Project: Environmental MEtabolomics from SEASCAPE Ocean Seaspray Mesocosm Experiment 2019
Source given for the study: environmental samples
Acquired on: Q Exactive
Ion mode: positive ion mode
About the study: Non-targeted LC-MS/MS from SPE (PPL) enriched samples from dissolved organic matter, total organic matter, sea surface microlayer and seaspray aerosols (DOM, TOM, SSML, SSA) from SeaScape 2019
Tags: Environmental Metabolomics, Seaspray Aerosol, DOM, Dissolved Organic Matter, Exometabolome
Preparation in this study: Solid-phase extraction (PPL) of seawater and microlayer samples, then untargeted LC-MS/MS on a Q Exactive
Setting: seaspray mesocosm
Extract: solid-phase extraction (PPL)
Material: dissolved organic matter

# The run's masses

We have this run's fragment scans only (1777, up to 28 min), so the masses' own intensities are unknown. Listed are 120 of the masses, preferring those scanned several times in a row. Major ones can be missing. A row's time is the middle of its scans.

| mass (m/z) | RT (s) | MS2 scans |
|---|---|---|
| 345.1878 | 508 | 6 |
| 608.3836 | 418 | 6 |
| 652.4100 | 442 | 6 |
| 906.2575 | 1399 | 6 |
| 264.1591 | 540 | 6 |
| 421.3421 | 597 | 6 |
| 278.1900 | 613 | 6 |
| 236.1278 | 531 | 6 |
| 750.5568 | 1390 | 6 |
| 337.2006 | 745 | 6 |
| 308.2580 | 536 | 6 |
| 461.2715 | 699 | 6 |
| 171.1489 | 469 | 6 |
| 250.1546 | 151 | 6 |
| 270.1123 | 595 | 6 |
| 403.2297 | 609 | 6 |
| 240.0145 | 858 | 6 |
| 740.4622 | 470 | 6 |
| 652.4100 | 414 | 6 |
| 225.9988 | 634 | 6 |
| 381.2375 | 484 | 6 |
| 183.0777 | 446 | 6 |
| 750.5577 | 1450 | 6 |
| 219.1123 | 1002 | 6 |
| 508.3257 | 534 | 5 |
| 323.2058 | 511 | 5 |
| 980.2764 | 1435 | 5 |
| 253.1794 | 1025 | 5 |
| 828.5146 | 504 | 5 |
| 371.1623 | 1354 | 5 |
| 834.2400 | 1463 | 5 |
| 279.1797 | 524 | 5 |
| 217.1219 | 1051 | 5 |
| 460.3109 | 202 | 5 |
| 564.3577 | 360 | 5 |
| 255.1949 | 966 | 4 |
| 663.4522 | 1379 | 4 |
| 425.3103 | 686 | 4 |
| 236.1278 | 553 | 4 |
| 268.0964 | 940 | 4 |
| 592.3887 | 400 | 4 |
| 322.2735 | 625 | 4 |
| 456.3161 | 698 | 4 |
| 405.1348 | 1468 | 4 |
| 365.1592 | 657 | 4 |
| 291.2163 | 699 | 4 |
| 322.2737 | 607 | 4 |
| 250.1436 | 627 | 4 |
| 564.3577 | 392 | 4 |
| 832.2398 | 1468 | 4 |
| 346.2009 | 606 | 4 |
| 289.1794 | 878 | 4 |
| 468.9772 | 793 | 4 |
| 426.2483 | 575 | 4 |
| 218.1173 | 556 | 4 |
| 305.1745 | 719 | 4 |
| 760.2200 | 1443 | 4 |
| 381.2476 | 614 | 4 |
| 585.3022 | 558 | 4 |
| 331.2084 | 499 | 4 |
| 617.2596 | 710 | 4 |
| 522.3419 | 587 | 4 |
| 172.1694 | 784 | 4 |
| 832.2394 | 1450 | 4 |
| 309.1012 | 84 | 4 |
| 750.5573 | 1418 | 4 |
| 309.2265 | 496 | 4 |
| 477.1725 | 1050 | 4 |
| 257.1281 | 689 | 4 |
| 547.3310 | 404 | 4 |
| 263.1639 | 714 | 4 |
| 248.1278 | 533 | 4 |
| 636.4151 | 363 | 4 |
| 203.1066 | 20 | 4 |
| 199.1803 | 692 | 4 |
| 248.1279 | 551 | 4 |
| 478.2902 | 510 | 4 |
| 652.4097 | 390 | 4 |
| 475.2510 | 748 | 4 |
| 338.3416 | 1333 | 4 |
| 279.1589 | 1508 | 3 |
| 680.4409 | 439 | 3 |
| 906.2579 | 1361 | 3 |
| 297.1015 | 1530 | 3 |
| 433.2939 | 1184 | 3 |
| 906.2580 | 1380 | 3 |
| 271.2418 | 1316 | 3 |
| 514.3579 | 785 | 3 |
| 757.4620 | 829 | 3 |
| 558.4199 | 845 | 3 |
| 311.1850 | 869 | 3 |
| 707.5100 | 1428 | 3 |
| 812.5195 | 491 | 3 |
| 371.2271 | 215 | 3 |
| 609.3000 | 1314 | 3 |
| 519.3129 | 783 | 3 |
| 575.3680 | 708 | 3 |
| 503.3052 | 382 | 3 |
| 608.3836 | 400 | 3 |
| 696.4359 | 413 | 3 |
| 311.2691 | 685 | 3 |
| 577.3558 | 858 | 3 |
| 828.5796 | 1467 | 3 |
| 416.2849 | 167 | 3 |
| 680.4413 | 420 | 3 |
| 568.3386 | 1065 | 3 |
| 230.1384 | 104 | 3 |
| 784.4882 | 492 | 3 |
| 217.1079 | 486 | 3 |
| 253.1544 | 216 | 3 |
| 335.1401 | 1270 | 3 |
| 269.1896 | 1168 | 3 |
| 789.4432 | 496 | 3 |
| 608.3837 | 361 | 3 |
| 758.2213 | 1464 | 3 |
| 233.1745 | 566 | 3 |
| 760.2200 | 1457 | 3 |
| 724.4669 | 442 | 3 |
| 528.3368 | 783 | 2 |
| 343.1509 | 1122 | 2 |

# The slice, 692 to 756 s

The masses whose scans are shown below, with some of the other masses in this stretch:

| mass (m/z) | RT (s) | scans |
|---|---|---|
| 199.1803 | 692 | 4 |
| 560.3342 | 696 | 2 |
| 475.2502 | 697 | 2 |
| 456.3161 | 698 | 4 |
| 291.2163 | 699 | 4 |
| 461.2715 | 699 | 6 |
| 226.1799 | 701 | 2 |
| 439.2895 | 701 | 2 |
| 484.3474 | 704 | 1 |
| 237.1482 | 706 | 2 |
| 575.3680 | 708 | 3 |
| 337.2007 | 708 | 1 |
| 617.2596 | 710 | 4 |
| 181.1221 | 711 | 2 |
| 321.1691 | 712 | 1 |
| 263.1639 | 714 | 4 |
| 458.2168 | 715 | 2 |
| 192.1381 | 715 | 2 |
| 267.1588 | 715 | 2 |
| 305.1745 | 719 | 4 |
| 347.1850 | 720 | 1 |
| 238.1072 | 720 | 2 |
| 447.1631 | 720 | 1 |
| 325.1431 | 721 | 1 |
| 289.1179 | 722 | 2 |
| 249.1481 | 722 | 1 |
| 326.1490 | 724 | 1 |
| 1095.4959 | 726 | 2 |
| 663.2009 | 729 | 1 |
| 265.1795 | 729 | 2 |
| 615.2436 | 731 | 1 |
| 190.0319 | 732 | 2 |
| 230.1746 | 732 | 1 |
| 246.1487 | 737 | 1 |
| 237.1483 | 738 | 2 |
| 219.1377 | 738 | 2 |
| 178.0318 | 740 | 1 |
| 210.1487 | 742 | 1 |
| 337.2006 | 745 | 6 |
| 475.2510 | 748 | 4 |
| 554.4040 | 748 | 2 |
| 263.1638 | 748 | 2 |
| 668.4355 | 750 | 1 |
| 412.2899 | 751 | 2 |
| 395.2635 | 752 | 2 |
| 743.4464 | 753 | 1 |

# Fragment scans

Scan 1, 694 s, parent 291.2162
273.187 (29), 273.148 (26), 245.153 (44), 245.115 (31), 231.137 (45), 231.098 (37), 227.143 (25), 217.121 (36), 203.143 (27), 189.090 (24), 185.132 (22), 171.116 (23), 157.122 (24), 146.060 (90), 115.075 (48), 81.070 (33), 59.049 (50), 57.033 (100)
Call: Ion C15H31O5+, likely [M+H]+ of C15H30O5; structure open.

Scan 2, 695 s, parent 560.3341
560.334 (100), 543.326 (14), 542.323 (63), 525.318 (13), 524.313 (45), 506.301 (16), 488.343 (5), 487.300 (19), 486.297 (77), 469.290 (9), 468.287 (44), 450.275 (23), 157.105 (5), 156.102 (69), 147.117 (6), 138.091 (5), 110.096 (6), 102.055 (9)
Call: Neutral losses: H2O to 542.323, 2 H2O to 524.313. Low-mass fragments fit 156.102 C8H14NO2+, 147.117 C11H15+, 138.091 C8H12NO+, 110.096 C7H12N+, 102.055 C4H8NO2+.

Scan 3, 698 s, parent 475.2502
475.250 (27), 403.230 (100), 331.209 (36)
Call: Tentative composition C21H40NaO10+.
Chance of each structure for C21H40O10 [M+Na]+: CCCCCC(=O)OCCOCCOCCOCCOCCOCCOCCC(=O)O (10%); C=CC(=O)OCCOCCOCCOCCOCCOCCOCCOCCOCC (4%); none of these (86%)

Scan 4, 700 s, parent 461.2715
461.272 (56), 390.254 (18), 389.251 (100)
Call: Ion C21H42NaO9+, likely [M+Na]+ of C21H42O9; structure open.
Chance of each structure for C21H42O9 [M+Na]+: CC(O)COC(C)COC(C)COC(C)COC(C)COC(C)COCCC(=O)O (24%); CC(O)COC(C)COC(C)COC(C)COC(C)COC(C)COC(C)C(=O)O (in silico) (11%); none of these (65%)

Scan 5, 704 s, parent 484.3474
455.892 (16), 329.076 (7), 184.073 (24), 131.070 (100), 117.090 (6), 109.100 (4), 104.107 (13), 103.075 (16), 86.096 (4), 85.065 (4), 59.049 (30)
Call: Peaks explained: 131.070 C6H11O3+, 117.090 C6H13O2+, 103.075 C5H11O2+, 59.049 C3H7O+. Ion C23H50NO9+, likely [M+NH4]+ of C23H46O9; structure open.

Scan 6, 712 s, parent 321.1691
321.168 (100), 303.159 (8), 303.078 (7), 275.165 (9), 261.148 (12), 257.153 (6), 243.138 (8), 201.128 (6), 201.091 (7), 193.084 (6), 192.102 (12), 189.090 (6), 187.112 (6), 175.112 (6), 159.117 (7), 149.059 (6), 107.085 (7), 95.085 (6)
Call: Neutral losses: H2O to 303.159, C2H4O2 to 261.148, CH2O2 + H2O to 257.153, C6H10O5 to 159.117. Fragments: 261.148 C16H21O3+, 243.138 C16H19O2+, 201.128 C14H17O+, 201.091 C13H13O2+, 159.117 C12H15+, 107.085 C8H11+. The ion is C18H25O5+.

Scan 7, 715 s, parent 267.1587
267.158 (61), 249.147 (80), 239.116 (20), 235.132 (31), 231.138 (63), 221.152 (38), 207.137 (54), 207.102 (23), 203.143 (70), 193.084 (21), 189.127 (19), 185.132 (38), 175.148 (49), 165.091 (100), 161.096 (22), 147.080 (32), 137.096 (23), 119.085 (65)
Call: Fragments: 249.147 C15H21O3+, 231.138 C15H19O2+, 207.137 C13H19O2+, 203.143 C14H19O+, 165.091 C10H13O2+, 119.085 C9H11+. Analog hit: Terrecyclic Acid | C=C1C(=O)CC2C3CCC(C(=O)O)C12CC3(C)C | [M+H]+ | delta +18.0106 | +H2O. 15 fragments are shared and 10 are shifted. Ion formula C15H23O4+. The scaffold is a hypothesis.

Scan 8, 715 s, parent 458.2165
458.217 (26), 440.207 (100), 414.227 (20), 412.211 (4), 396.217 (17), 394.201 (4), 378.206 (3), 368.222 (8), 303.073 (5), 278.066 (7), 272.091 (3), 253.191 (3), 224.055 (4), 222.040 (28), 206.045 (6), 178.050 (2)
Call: Ion C25H32NO7+, likely [M+H]+ of C25H31NO7; structure open.
Chance of each structure for C25H31NO7 [M+H]+: Thallusin, CC1(C)CCCC2(C)C1CCC1(C)OC(C(=O)O)=C(c3ccc(C(=O)O)nc3C(=O)O)CC12 (34%); none of these (66%)

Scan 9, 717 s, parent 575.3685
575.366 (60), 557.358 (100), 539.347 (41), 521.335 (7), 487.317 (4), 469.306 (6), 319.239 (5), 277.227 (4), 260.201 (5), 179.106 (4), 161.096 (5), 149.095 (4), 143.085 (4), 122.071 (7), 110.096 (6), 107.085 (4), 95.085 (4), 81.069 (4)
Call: Neutral losses: H2O to 557.358, 2 H2O to 539.347. Fragments: 557.358 C32H49N2O6+, 539.347 C32H47N2O5+. Tentative composition C32H51N2O7+.

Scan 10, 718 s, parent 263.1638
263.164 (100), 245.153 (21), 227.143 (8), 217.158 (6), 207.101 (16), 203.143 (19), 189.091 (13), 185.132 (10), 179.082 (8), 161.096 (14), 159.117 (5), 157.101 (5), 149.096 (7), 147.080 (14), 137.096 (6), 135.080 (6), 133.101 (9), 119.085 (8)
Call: Assigned ions: 245.153 C16H21O2+, 207.101 C12H15O3+, 203.143 C14H19O+. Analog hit: artemisinin | CC1CCC2C(C)C(=O)OC3OC4(C)CCC1C32OO4 | [M+H-H2O]+ | delta -1.9793 | +CH2 -O. 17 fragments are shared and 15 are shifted. Ion formula C16H23O3+. The scaffold is a hypothesis.

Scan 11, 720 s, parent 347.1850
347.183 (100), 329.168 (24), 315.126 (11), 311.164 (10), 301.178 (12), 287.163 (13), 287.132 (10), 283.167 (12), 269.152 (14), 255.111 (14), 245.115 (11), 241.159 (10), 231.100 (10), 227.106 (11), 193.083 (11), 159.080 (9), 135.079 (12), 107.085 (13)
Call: Neutral losses: 2 H2O to 311.164, C2H4O2 to 287.163. Fragment formulas: 301.178 C19H25O3+, 287.163 C18H23O3+, 269.152 C18H21O2+, 227.106 C15H15O2+, 135.079 C9H11O+, 107.085 C8H11+. The ion is C20H27O5+.

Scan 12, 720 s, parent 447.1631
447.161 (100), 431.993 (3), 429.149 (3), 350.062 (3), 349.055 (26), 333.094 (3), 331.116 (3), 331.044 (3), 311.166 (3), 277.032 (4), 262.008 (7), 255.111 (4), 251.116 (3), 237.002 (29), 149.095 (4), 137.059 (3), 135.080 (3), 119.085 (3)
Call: Low-mass fragments fit 149.095 C10H13O+.

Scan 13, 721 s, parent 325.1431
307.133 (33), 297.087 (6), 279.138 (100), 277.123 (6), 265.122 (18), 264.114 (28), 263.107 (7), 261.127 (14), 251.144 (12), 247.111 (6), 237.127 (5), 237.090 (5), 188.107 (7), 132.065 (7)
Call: The ion is C20H21O4+.

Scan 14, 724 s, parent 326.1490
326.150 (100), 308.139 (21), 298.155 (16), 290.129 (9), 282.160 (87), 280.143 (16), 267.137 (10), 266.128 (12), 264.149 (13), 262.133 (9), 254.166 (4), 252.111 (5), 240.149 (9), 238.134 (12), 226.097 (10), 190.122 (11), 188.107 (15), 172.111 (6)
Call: Ion C18H20N3O3+, likely [M+H]+ of C18H19N3O3; structure open.

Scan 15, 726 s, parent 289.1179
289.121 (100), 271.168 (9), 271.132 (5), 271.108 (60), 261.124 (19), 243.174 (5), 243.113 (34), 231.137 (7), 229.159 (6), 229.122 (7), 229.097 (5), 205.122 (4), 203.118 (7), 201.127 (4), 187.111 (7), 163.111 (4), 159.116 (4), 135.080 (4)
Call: Neutral losses: H2O to 271.108, CO to 261.124, CH2O2 to 243.113, C3H2O3 to 203.118. Low-mass fragments fit 163.111 C11H15O+, 159.116 C12H15+, 135.080 C9H11O+.

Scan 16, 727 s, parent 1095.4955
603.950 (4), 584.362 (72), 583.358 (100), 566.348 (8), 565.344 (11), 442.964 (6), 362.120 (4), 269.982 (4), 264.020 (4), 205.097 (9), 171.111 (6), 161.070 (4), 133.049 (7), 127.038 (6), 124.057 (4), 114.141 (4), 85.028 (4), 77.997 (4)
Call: Low-mass fragments fit 133.049 C5H9O4+, 127.038 C6H7O3+.

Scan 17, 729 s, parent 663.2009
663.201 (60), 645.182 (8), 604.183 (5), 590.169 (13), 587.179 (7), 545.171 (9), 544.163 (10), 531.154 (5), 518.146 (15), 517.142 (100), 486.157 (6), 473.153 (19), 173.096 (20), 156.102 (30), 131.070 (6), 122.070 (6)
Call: Neutral losses: C6H10O4 to 517.142. Low-mass fragments fit 156.102 C8H14NO2+, 131.070 C6H11O3+.

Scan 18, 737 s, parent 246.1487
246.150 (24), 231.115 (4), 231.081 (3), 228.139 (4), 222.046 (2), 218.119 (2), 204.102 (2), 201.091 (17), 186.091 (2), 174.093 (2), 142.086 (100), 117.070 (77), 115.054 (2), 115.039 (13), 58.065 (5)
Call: Fragment formulas: 201.091 C13H13O2+, 142.086 C7H12NO2+, 117.070 C9H9+. The ion is C15H20NO2+.

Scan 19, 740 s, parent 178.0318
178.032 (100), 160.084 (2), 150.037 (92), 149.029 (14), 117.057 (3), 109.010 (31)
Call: Ion C9H8NOS+, likely [M+H]+ of C9H7NOS; structure open. Likely class: Benzothiazoles.
Chance of each structure for C9H7NOS [M+H]+: 2-methyl-1,3-benzothiazole-5-carbaldehyde, Cc1nc2cc(C=O)ccc2s1 (18%); 2-methyl-1,3-benzothiazole-6-carbaldehyde, Cc1nc2ccc(C=O)cc2s1 (8%); 2-methyl-1,3-benzothiazole-7-carbaldehyde, Cc1nc2cccc(C=O)c2s1 (3%); none of these (71%)

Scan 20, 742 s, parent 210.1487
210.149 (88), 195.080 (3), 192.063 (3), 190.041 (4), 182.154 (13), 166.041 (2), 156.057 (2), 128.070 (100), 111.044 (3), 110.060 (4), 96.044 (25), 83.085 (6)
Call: The ion is C12H20NO2+.

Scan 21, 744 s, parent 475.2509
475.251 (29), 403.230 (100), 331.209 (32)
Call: Tentative composition C21H40NaO10+.
Chance of each structure for C21H40O10 [M+Na]+: CCCCCC(=O)OCCOCCOCCOCCOCCOCCOCCC(=O)O (10%); C=CC(=O)OCCOCCOCCOCCOCCOCCOCCOCCOCC (4%); none of these (86%)

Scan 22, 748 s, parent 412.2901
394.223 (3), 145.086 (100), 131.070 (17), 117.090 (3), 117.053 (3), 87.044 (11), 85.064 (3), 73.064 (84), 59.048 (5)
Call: Tentative composition C19H42NO8+.

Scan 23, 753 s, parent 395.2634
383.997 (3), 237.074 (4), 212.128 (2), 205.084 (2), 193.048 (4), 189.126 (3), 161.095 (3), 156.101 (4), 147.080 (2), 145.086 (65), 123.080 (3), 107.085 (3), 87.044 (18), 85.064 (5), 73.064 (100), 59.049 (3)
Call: Tentative composition C19H39O8+.

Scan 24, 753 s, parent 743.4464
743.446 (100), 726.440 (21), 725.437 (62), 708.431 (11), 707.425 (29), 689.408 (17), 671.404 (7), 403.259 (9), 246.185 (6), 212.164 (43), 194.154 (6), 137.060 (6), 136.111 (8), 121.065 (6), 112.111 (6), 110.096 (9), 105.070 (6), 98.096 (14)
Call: Neutral losses: H2O to 725.437, 2 H2O to 707.425. Fragments: 725.437 C41H61N2O9+, 707.425 C41H59N2O8+, 212.164 C12H22NO2+. Tentative composition C41H63N2O10+.

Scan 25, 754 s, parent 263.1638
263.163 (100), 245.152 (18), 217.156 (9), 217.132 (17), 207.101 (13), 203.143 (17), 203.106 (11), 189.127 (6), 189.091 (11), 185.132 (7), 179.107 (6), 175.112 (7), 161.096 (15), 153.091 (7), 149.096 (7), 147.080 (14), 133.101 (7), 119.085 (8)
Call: Neutral losses: H2O to 245.152, C4H8 to 207.101, C2H4O2 to 203.143. Ion C16H23O3+, likely [M+H]+ of C16H22O3; structure open.

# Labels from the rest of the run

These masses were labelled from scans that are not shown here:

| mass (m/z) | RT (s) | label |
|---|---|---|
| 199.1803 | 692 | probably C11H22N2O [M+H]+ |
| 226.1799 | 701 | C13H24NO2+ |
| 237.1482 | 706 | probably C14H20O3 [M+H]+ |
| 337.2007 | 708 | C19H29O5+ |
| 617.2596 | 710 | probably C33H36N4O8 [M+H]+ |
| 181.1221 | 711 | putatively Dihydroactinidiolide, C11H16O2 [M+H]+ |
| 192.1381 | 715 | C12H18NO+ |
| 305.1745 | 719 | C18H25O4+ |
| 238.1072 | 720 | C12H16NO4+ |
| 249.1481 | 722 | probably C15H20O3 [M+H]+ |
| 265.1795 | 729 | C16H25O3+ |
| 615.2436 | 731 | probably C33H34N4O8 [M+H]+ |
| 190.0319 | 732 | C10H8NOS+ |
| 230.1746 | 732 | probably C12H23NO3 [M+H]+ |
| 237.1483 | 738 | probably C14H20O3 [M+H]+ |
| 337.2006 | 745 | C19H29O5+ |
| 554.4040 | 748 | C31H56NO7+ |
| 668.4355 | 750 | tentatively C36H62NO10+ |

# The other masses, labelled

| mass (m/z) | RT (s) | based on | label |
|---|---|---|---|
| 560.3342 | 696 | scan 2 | unknown |
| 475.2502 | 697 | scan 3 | tentatively C21H40NaO10+ |
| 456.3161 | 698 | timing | probably [M+NH4]+ of the molecule that gives 461.2715 (C21H42O9) |
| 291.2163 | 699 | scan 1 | probably C15H30O5 [M+H]+ |
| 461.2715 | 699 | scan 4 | probably C21H42O9 [M+Na]+ |
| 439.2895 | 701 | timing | probably [M+H]+ of the molecule that gives 461.2715 (C21H42O9) |
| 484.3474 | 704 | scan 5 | probably C23H46O9 [M+NH4]+ |
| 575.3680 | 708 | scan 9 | tentatively C32H51N2O7+ |
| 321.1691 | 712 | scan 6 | C18H25O5+ |
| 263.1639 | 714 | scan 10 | C16H23O3+ |
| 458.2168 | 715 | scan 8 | probably C25H31NO7 [M+H]+ |
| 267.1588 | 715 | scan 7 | C15H23O4+ |
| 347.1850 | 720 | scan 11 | C20H27O5+ |
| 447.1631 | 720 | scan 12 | unknown |
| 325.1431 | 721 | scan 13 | C20H21O4+ |
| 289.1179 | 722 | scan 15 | unknown |
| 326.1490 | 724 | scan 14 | probably C18H19N3O3 [M+H]+ |
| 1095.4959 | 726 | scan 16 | unknown |
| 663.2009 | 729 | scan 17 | unknown |
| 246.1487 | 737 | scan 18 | C15H20NO2+ |
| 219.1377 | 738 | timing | probably [M+H-H2O]+ of the molecule that gives 237.1483 (C14H20O3) |
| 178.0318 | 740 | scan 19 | probably C9H7NOS [M+H]+ |
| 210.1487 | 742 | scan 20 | C12H20NO2+ |
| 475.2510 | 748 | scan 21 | tentatively C21H40NaO10+ |
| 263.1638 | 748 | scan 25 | probably C16H22O3 [M+H]+ |
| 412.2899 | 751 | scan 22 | tentatively C19H42NO8+ |
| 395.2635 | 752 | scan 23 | tentatively C19H39O8+ |
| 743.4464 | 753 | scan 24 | tentatively C41H63N2O10+ |

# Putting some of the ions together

- At 699 s, 3 masses probably come from one molecule, C21H42O9: 461.2715 [M+Na]+, 439.2895 [M+H]+ and 456.3161 [M+NH4]+.
- At 738 s, 2 masses probably come from one molecule, C14H20O3: 237.1483 [M+H]+ and 219.1377 [M+H-H2O]+.